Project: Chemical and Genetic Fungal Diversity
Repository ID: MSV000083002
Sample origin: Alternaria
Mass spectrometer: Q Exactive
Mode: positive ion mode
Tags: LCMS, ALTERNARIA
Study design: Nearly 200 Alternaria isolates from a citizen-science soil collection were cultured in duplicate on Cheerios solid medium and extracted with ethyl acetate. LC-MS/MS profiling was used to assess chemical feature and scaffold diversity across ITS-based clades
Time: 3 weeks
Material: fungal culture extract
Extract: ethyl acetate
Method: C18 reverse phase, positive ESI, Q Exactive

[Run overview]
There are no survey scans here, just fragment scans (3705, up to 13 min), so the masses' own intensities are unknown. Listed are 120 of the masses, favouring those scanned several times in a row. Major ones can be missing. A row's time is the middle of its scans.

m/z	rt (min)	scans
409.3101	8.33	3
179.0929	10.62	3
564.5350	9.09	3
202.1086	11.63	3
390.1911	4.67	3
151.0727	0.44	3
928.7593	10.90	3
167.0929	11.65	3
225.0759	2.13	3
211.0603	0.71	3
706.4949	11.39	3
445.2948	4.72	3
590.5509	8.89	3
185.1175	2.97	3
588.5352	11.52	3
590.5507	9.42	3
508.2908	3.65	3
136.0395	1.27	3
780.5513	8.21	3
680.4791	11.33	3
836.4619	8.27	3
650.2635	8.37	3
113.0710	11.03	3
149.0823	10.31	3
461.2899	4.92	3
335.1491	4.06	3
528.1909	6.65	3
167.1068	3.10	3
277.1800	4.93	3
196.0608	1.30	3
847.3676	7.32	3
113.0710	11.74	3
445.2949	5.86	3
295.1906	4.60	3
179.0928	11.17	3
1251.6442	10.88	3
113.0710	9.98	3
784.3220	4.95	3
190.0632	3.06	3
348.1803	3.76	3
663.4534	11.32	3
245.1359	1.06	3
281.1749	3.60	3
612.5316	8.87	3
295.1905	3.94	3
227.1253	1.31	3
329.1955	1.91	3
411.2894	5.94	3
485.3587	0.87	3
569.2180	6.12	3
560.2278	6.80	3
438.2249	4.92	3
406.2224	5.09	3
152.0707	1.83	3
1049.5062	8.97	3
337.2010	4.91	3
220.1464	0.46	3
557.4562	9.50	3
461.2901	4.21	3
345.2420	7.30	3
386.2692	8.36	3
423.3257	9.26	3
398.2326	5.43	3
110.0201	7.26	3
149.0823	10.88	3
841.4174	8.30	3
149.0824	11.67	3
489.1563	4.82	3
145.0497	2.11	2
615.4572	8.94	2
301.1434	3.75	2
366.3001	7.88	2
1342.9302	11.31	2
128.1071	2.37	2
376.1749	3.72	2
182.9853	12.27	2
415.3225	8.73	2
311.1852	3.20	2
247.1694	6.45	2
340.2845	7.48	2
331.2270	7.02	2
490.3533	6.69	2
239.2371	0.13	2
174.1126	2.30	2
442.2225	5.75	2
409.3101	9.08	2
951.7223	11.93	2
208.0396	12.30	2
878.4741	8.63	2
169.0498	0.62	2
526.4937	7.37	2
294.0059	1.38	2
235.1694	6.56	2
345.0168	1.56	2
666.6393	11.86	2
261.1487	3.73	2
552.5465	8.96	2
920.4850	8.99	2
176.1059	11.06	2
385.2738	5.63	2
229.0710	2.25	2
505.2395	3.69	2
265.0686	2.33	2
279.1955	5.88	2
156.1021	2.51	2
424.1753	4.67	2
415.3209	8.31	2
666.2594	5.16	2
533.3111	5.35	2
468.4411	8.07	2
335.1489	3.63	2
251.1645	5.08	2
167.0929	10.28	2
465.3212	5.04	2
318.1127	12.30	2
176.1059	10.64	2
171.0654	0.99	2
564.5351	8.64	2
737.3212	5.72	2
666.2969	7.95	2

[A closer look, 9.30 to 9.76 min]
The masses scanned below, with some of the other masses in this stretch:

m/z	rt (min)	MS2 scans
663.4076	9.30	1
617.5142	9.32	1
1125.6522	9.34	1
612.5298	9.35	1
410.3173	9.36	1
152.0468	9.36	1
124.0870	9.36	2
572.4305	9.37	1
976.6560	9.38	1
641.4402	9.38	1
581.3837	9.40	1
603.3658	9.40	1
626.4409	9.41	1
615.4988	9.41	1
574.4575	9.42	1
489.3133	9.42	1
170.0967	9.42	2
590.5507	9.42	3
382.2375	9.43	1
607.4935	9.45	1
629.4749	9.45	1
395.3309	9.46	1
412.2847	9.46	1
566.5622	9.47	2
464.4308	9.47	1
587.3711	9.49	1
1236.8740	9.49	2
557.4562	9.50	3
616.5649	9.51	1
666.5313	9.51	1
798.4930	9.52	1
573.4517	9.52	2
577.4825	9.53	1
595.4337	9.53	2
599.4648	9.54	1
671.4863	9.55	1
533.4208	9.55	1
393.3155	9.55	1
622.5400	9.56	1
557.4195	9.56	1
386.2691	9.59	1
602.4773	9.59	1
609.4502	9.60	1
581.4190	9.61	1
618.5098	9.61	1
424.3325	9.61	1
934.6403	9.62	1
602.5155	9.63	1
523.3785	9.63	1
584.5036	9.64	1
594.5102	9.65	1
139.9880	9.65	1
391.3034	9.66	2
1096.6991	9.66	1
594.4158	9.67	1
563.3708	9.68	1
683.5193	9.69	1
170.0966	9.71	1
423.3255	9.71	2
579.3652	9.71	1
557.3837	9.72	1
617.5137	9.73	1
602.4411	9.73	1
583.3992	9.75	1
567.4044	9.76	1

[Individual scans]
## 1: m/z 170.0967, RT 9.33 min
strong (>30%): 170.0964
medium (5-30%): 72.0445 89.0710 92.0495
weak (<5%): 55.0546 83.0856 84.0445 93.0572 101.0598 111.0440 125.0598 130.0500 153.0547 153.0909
The ion is C12H12N+.

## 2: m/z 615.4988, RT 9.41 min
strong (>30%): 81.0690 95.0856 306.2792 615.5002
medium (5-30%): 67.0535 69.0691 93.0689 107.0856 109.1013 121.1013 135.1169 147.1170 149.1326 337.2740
The ion is C39H67O5+. (p = 0.94). Likely class: Glycerolipids. This scan alone may not settle the call.
Peak assignments:
- 67.0535: C5H7+
- 69.0691: C5H9+
- 81.0690: C6H9+
- 95.0856: C7H11+
- 107.0856: C8H11+
- 109.1013: C8H13+
- 121.1013: C9H13+
- 135.1169: C10H15+
- 147.1170: C11H15+
- 149.1326: C11H17+
- 337.2740: C21H37O3+
- 615.5002: precursor

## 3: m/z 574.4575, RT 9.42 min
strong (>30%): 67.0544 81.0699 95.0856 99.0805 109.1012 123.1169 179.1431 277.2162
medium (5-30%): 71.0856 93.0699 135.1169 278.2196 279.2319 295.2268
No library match. Tentative formulas, best first: C34H60N3O4+ 0.58. If C34H60N3O4+: peaks explained: 295.2268 C18H31O3+, 279.2319 C18H31O2+, 277.2162 C18H29O2+, 179.1431 C12H19O+, 135.1169 C10H15+, 123.1169 C9H15+, 109.1012 C8H13+, 99.0805 C6H11O+, 95.0856 C7H11+, 93.0699 C7H9+, 81.0699 C6H9+, 71.0856 C5H11+, 67.0544 C5H7+.

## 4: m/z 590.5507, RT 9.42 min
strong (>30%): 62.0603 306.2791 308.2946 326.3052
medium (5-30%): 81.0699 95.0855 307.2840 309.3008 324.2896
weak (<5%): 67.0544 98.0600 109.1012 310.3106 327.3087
Ion C38H72NO3+, likely [M+H]+ of C38H71NO3; structure open. (p = 0.85).
Peak assignments:
- 62.0603: C2H8NO+
- 81.0699: C6H9+
- 95.0855: C7H11+
- 306.2791: C20H36NO+
- 308.2946: C20H38NO+
- 324.2896: C20H38NO2+
- 326.3052: C20H40NO2+

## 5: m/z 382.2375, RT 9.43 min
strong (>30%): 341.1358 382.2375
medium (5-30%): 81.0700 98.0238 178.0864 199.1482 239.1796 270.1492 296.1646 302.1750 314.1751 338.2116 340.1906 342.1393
The ion is C24H32NO3+. (p = 0.93).
Peak assignments:
- 81.0700: C6H9+
- 98.0238: C4H4NO2+
- 178.0864: C10H12NO2+
- 199.1482: C15H19+ loss of C9H13NO3
- 239.1796: C18H23+ loss of C6H9NO3
- 270.1492: C17H20NO2+ loss of C7H12O
- 296.1646: C19H22NO2+ loss of C5H10O
- 302.1750: C18H24NO3+ loss of C6H8
- 314.1751: C19H24NO3+ loss of C5H8
- 338.2116: C22H28NO2+ loss of C2H4O
- 340.1906: C21H26NO3+ loss of C3H6
- 382.2375: precursor

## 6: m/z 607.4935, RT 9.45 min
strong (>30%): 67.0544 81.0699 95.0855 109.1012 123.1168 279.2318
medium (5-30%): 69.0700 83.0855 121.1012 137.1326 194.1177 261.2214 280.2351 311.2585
Tentative composition C37H67O6+.
Peak assignments:
- 67.0544: C5H7+
- 69.0700: C5H9+
- 81.0699: C6H9+
- 83.0855: C6H11+
- 95.0855: C7H11+
- 109.1012: C8H13+
- 121.1012: C9H13+
- 123.1168: C9H15+
- 137.1326: C10H17+
- 261.2214: C18H29O+
- 279.2318: C18H31O2+
- 311.2585: C19H35O3+

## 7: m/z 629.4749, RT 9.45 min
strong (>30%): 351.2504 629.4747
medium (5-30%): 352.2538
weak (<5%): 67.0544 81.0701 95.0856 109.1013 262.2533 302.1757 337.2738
Tentative composition C37H66NaO6+. (p = 0.66).
Peak assignments:
- 81.0701: C6H9+
- 95.0856: C7H11+
- 351.2504: C19H36NaO4+
- 629.4747: precursor

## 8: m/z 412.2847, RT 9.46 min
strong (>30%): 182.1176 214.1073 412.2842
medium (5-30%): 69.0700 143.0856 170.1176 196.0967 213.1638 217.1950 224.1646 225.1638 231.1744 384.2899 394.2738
The ion is C26H38NO3+. (p = 0.99). Likely class: Prenol lipids.
Peak assignments:
- 69.0700: C5H9+
- 143.0856: C11H11+
- 170.1176: C9H16NO2+
- 182.1176: C10H16NO2+
- 196.0967: C10H14NO3+
- 213.1638: C16H21+ loss of C10H17NO3
- 217.1950: C16H25+ loss of C10H13NO3
- 224.1646: C13H22NO2+ loss of C13H16O
- 225.1638: C17H21+ loss of C9H17NO3
- 231.1744: C16H23O+ loss of C10H15NO2
- 384.2899: C25H38NO2+ loss of CO
- 394.2738: C26H36NO2+ loss of H2O
- 412.2842: precursor

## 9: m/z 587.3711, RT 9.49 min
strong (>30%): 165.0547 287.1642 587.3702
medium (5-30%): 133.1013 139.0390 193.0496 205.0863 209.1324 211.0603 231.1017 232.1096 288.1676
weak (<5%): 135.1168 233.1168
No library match. No confident formula. Small ions: 139.0390 C7H7O3+, 133.1013 C10H13+.

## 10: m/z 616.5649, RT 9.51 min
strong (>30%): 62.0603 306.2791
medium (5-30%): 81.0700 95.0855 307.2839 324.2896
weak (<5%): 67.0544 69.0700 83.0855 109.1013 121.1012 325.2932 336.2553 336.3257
Tentative composition C40H74NO3+. (p = 0.56).
Peak assignments:
- 62.0603: C2H8NO+
- 67.0544: C5H7+
- 81.0700: C6H9+
- 95.0855: C7H11+
- 306.2791: C20H36NO+
- 324.2896: C20H38NO2+
Candidates for C40H73NO3 [M+H]+, with the chance of each:
- CCCCCC=CCC=CCCCCCCCC(=O)NCCOC(=O)CCCCCCCCCC=CCCCCCCCC (in silico) 0.11
- not listed 0.89

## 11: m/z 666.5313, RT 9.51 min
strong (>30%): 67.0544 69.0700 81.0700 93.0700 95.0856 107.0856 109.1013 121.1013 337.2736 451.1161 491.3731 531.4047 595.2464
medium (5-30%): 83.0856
Tentative composition C39H72NO7+. Another ion of the same compound would help confirm this. (p = 0.71).
Peak assignments:
- 67.0544: C5H7+
- 69.0700: C5H9+
- 81.0700: C6H9+
- 83.0856: C6H11+
- 93.0700: C7H9+
- 95.0856: C7H11+
- 107.0856: C8H11+
- 109.1013: C8H13+
- 121.1013: C9H13+
- 337.2736: C21H37O3+
- 491.3731: C30H51O5+ loss of C9H21NO2

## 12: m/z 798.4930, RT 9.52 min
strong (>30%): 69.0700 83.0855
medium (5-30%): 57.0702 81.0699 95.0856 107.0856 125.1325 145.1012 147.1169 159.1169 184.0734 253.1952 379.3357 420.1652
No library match. No confident formula. Small ions: 159.1169 C12H15+, 147.1169 C11H15+, 145.1012 C11H13+, 125.1325 C9H17+, 107.0856 C8H11+, 95.0856 C7H11+, 83.0855 C6H11+, 81.0699 C6H9+, 69.0700 C5H9+, 57.0702 C4H9+.

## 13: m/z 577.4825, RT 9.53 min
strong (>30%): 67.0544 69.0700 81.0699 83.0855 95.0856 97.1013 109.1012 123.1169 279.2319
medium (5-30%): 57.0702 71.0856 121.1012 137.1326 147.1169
Tentative composition C36H65O5+. (p = 0.90). Likely class: Glycerolipids. This scan alone may not settle the call.
Peak assignments:
- 57.0702: C4H9+
- 67.0544: C5H7+
- 69.0700: C5H9+
- 71.0856: C5H11+
- 81.0699: C6H9+
- 83.0855: C6H11+
- 95.0856: C7H11+
- 97.1013: C7H13+
- 109.1012: C8H13+
- 121.1012: C9H13+
- 123.1169: C9H15+
- 137.1326: C10H17+
- 147.1169: C11H15+
- 279.2319: C18H31O2+

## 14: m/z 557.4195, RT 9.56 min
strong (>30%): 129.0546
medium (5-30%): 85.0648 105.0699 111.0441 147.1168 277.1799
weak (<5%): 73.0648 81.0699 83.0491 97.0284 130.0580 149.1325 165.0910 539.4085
Tentative composition C35H57O5+. (p = 0.82).
Peak assignments:
- 85.0648: C5H9O+
- 105.0699: C8H9+
- 111.0441: C6H7O2+
- 129.0546: C6H9O3+
- 147.1168: C11H15+
- 277.1799: C17H25O3+

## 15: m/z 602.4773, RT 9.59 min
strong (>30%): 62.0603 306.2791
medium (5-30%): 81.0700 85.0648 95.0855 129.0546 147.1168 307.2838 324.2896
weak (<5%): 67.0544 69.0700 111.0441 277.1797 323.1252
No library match. Tentative formulas, best first: C37H64NO5+ 0.79. If C37H64NO5+: assigned ions: 324.2896 C20H38NO2+, 306.2791 C20H36NO+, 277.1797 C17H25O3+, 147.1168 C11H15+, 129.0546 C6H9O3+, 111.0441 C6H7O2+, 95.0855 C7H11+, 85.0648 C5H9O+, 81.0700 C6H9+, 67.0544 C5H7+.

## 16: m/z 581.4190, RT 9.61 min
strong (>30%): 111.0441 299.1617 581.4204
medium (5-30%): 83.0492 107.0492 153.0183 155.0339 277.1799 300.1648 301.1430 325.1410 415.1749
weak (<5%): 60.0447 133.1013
Tentative composition C35H58NaO5+. Another ion of the same compound would help confirm this. (p = 0.50).
Peak assignments:
- 83.0492: C5H7O+
- 107.0492: C7H7O+
- 111.0441: C6H7O2+
- 153.0183: C7H5O4+
- 155.0339: C7H7O4+
- 277.1799: C17H25O3+
- 299.1617: C17H24NaO3+
- 301.1430: C18H21O4+
- 325.1410: C18H22NaO4+
- 581.4204: precursor

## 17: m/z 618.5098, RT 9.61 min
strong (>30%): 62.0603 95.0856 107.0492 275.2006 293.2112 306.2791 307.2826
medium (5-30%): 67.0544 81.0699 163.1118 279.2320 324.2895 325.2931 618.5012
Tentative composition C38H68NO5+. Another ion of the same compound would help confirm this. (p = 0.51).
Peak assignments:
- 62.0603: C2H8NO+
- 67.0544: C5H7+
- 81.0699: C6H9+
- 95.0856: C7H11+
- 107.0492: C7H7O+
- 163.1118: C11H15O+
- 275.2006: C18H27O2+
- 279.2320: C18H31O2+
- 293.2112: C18H29O3+
- 306.2791: C20H36NO+
- 324.2895: C20H38NO2+

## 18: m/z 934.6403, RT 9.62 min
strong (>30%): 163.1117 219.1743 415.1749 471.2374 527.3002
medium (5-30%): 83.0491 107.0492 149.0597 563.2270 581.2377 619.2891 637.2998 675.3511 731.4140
Likely CC(C)(C)c1cc(CCC(=O)OCC(CO)(COC(=O)CCc2cc(C(C)(C)C)c(O)c(C(C)(C)C)c2)COC(=O)CCc2cc(C(C)(C)C)c(O)c(C(C)(C)C)c2)cc(C(C)(C)C)c1O (C56H84O10, [M+NH4]+). (p = 0.75).
Peak assignments:
- 83.0491: C5H7O+
- 107.0492: C7H7O+ hydroxybenzyl
- 149.0597: C9H9O2+
- 163.1117: C11H15O+
- 219.1743: C15H23O+ from *Cc1cc(C(C)(C)C)c(O)c(C(C)(C)C)c1
- 415.1749: C23H27O7+
- 471.2374: C27H35O7+
- 527.3002: C31H43O7+
- 581.2377: C32H37O10+
- 637.2998: C36H45O10+
Candidates for C56H84O10 [M+NH4]+, with the chance of each:
- CC(C)(C)c1cc(CCC(=O)OCC(CO)(COC(=O)CCc2cc(C(C)(C)C)c(O)c(C(C)(C)C)c2)COC(=O)CCc2cc(C(C)(C)C)c(O)c(C(C)(C)C)c2)cc(C(C)(C)C)c1O 0.75
- not listed 0.25

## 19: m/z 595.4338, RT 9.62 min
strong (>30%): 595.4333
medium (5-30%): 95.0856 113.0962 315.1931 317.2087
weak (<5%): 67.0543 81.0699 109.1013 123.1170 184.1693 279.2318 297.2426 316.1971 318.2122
Tentative composition C36H60NaO5+. (p = 0.59).
Peak assignments:
- 67.0543: C5H7+
- 81.0699: C6H9+
- 95.0856: C7H11+
- 109.1013: C8H13+
- 113.0962: C7H13O+
- 123.1170: C9H15+
- 279.2318: C18H31O2+
- 297.2426: C18H33O3+
- 315.1931: C18H28NaO3+
- 317.2087: C18H30NaO3+
- 595.4333: precursor
Candidates for C36H60O5 [M+Na]+, with the chance of each:
- CCCCCC=CCC=CCCCCCCCC(=O)OOC(=O)C(=O)CCCCCCC=CCC=CCCCCC 0.10
- not listed 0.90

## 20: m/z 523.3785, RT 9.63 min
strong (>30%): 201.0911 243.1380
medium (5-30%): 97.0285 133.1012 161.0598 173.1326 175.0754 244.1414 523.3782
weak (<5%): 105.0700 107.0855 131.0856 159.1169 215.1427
Tentative composition C34H51O4+. (p = 0.85).
Peak assignments:
- 97.0285: C5H5O2+
- 133.1012: C10H13+
- 161.0598: C10H9O2+
- 173.1326: C13H17+
- 175.0754: C11H11O2+
- 201.0911: C13H13O2+
- 243.1380: C16H19O2+
- 523.3782: precursor

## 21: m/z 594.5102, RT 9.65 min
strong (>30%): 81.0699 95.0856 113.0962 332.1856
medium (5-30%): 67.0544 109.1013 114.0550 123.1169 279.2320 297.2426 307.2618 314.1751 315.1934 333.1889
Tentative composition C36H68NO5+. This scan alone may not settle the call. (p = 0.82).
Peak assignments:
- 67.0544: C5H7+
- 81.0699: C6H9+
- 95.0856: C7H11+
- 109.1013: C8H13+
- 113.0962: C7H13O+
- 123.1169: C9H15+
- 279.2320: C18H31O2+
- 297.2426: C18H33O3+

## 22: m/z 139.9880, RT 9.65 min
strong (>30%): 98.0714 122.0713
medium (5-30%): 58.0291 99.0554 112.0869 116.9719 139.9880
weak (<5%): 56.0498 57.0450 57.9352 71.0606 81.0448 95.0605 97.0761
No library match. No confident formula.

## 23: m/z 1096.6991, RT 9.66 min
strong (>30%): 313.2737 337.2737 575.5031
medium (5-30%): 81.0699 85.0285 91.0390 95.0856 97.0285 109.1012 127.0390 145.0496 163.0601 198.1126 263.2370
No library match. No confident formula. Small ions: 163.0601 C6H11O5+, 145.0496 C6H9O4+, 127.0390 C6H7O3+, 109.1012 C8H13+, 97.0285 C5H5O2+, 95.0856 C7H11+, 91.0390 C3H7O3+, 85.0285 C4H5O2+, 81.0699 C6H9+.

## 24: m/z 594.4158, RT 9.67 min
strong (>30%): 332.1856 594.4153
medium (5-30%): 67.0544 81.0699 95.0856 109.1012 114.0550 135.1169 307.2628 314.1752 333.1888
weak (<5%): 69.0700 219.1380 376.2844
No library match. Tentative formulas, best first: C37H56NO5+ 0.82. If C37H56NO5+: assigned ions: 376.2844 C23H38NO3+, 332.1856 C19H26NO4+, 314.1752 C19H24NO3+, 307.2628 C20H35O2+, 219.1380 C14H19O2+, 135.1169 C10H15+, 109.1012 C8H13+, 95.0856 C7H11+, 81.0699 C6H9+, 69.0700 C5H9+, 67.0544 C5H7+.

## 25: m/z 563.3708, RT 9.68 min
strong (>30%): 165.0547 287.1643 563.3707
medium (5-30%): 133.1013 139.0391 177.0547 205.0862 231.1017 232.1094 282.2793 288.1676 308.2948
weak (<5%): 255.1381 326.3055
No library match. Tentative formulas, best first: C31H51N2O7+ 0.13. Small ions: 139.0391 C7H7O3+, 133.1013 C10H13+.

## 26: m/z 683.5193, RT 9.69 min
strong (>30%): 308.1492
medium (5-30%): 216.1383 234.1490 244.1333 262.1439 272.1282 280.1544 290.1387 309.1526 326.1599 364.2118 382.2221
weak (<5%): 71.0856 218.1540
Tentative composition C38H71N2O8+. (p = 0.58).
Peak assignments:
- 71.0856: C5H11+
- 216.1383: C14H18NO+
- 218.1540: C14H20NO+
- 234.1490: C14H20NO2+
- 244.1333: C15H18NO2+
- 262.1439: C15H20NO3+
- 272.1282: C16H18NO3+
- 280.1544: C15H22NO4+
- 290.1387: C16H20NO4+
- 308.1492: C16H22NO5+
- 326.1599: C16H24NO6+
- 364.2118: C20H30NO5+
- 382.2221: C20H32NO6+

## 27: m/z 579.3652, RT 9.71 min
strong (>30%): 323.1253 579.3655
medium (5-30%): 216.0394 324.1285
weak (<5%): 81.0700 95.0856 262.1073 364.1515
Ion C34H52NaO6+, likely [M+Na]+ of C34H52O6; structure open. (p = 0.96).
Peak assignments:
- 323.1253: C18H20NaO4+
- 579.3655: precursor
Candidates for C34H52O6 [M+Na]+, with the chance of each:
- CCCCCCCCCCCCCCCC(=O)Oc1cc(O)c2c(c1)C=CCCCC(=O)CCCC(C)OC2=O 0.10
- CCCCCCCCCCCCCCCC(=O)Oc1cc(O)cc2c1C(=O)OC(C)CCCC(=O)CCCC=C2 0.08
- not listed 0.82

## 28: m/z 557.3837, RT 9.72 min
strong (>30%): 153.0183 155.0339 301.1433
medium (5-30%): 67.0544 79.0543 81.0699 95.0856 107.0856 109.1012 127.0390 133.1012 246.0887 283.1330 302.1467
Comes out with scan 27, and together they fit one molecule, C34H52O6, as [M+Na]+ there and [M+H]+ here. So this ion is probably C34H53O6+.
Peak assignments:
- 67.0544: C5H7+
- 79.0543: C6H7+
- 81.0699: C6H9+
- 95.0856: C7H11+
- 107.0856: C8H11+
- 109.1012: C8H13+
- 127.0390: C6H7O3+
- 133.1012: C10H13+
- 153.0183: C7H5O4+
- 155.0339: C7H7O4+
- 246.0887: C14H14O4+•
- 283.1330: C18H19O3+
- 301.1433: C18H21O4+

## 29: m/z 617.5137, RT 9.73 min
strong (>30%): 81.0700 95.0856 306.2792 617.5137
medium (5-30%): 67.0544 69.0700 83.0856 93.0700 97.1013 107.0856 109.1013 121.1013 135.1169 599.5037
Tentative composition C39H69O5+.
Peak assignments:
- 67.0544: C5H7+
- 69.0700: C5H9+
- 81.0700: C6H9+
- 83.0856: C6H11+
- 93.0700: C7H9+
- 95.0856: C7H11+
- 97.1013: C7H13+
- 107.0856: C8H11+
- 109.1013: C8H13+
- 121.1013: C9H13+
- 135.1169: C10H15+
- 599.5037: C39H67O4+ loss of H2O
- 617.5137: precursor

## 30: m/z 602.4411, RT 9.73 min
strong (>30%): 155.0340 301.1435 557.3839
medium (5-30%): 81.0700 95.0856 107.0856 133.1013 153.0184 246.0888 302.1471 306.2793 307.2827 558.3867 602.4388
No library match. Tentative formulas, best first: C36H60NO6+ 0.66. If C36H60NO6+: assigned ions: 557.3839 C34H53O6+, 306.2793 C20H36NO+, 301.1435 C18H21O4+, 155.0340 C7H7O4+, 153.0184 C7H5O4+, 133.1013 C10H13+, 107.0856 C8H11+, 95.0856 C7H11+, 81.0700 C6H9+. Neutral losses: C2H7N to 557.3839.

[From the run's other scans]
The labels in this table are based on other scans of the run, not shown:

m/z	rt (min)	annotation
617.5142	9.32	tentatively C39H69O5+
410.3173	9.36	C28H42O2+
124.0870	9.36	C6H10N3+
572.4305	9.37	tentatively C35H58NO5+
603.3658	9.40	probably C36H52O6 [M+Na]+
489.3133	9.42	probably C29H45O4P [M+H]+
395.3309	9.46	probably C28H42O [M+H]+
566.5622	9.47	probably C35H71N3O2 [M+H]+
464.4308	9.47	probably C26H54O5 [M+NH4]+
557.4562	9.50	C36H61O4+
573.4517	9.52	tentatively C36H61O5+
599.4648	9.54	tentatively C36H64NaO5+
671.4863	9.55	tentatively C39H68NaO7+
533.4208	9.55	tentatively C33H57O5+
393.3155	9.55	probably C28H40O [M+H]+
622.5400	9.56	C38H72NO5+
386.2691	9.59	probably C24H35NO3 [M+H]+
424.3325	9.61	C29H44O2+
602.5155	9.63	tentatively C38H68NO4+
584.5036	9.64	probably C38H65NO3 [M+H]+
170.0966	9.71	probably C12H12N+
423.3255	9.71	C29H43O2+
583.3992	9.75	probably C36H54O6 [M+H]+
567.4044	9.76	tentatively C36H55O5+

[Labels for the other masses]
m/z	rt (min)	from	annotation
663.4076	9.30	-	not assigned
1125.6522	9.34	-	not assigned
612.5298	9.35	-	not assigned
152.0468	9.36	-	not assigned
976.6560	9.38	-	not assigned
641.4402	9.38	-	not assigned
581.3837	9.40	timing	probably [M+H]+ of the molecule that gives 603.3658 (C36H52O6)
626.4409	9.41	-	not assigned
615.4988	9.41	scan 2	probably C39H67O5+
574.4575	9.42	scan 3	not assigned
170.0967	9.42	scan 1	probably C12H12N+
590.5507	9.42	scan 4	probably C38H71NO3 [M+H]+
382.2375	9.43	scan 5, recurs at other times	C24H32NO3+ (perhaps background, or a peak's tail)
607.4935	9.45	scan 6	tentatively C37H67O6+
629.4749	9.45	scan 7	tentatively C37H66NaO6+
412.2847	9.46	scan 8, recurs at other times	C26H38NO3+ (perhaps background, or a peak's tail)
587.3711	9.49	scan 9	not assigned
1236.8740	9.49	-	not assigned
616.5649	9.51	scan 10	tentatively C40H74NO3+
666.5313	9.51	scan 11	tentatively C39H72NO7+
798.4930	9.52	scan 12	not assigned
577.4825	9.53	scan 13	tentatively C36H65O5+
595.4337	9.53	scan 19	tentatively C36H60NaO5+
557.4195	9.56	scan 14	tentatively C35H57O5+
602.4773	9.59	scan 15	not assigned
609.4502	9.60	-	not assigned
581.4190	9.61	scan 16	tentatively C35H58NaO5+
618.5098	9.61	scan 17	tentatively C38H68NO5+
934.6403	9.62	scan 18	likely CC(C)(C)c1cc(CCC(=O)OCC(CO)(COC(=O)CCc2cc(C(C)(C)C)c(O)c(C(C)(C)C)c2)COC(=O)CCc2cc(C(C)(C)C)c(O)c(C(C)(C)C)c2)cc(C(C)(C)C)c1O, C56H84O10 [M+NH4]+, usually a lab contaminant
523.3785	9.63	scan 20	tentatively C34H51O4+
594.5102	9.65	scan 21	tentatively C36H68NO5+
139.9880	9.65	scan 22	not assigned
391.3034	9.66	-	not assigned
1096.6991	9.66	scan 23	not assigned
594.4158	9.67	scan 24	not assigned
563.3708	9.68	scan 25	not assigned
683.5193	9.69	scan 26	tentatively C38H71N2O8+
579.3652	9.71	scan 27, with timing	probably [M+Na]+ of the molecule that gives 557.3837 (C34H52O6)
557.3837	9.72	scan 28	probably C34H52O6 [M+H]+
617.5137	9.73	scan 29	tentatively C39H69O5+
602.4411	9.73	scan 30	not assigned

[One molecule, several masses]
- At 9.40 min, 2 masses probably come from one molecule, C36H52O6: 603.3658 [M+Na]+ and 581.3837 [M+H]+.
- At 9.72 min, 2 masses probably come from one molecule, C34H52O6: 557.3837 [M+H]+ and 579.3652 [M+Na]+.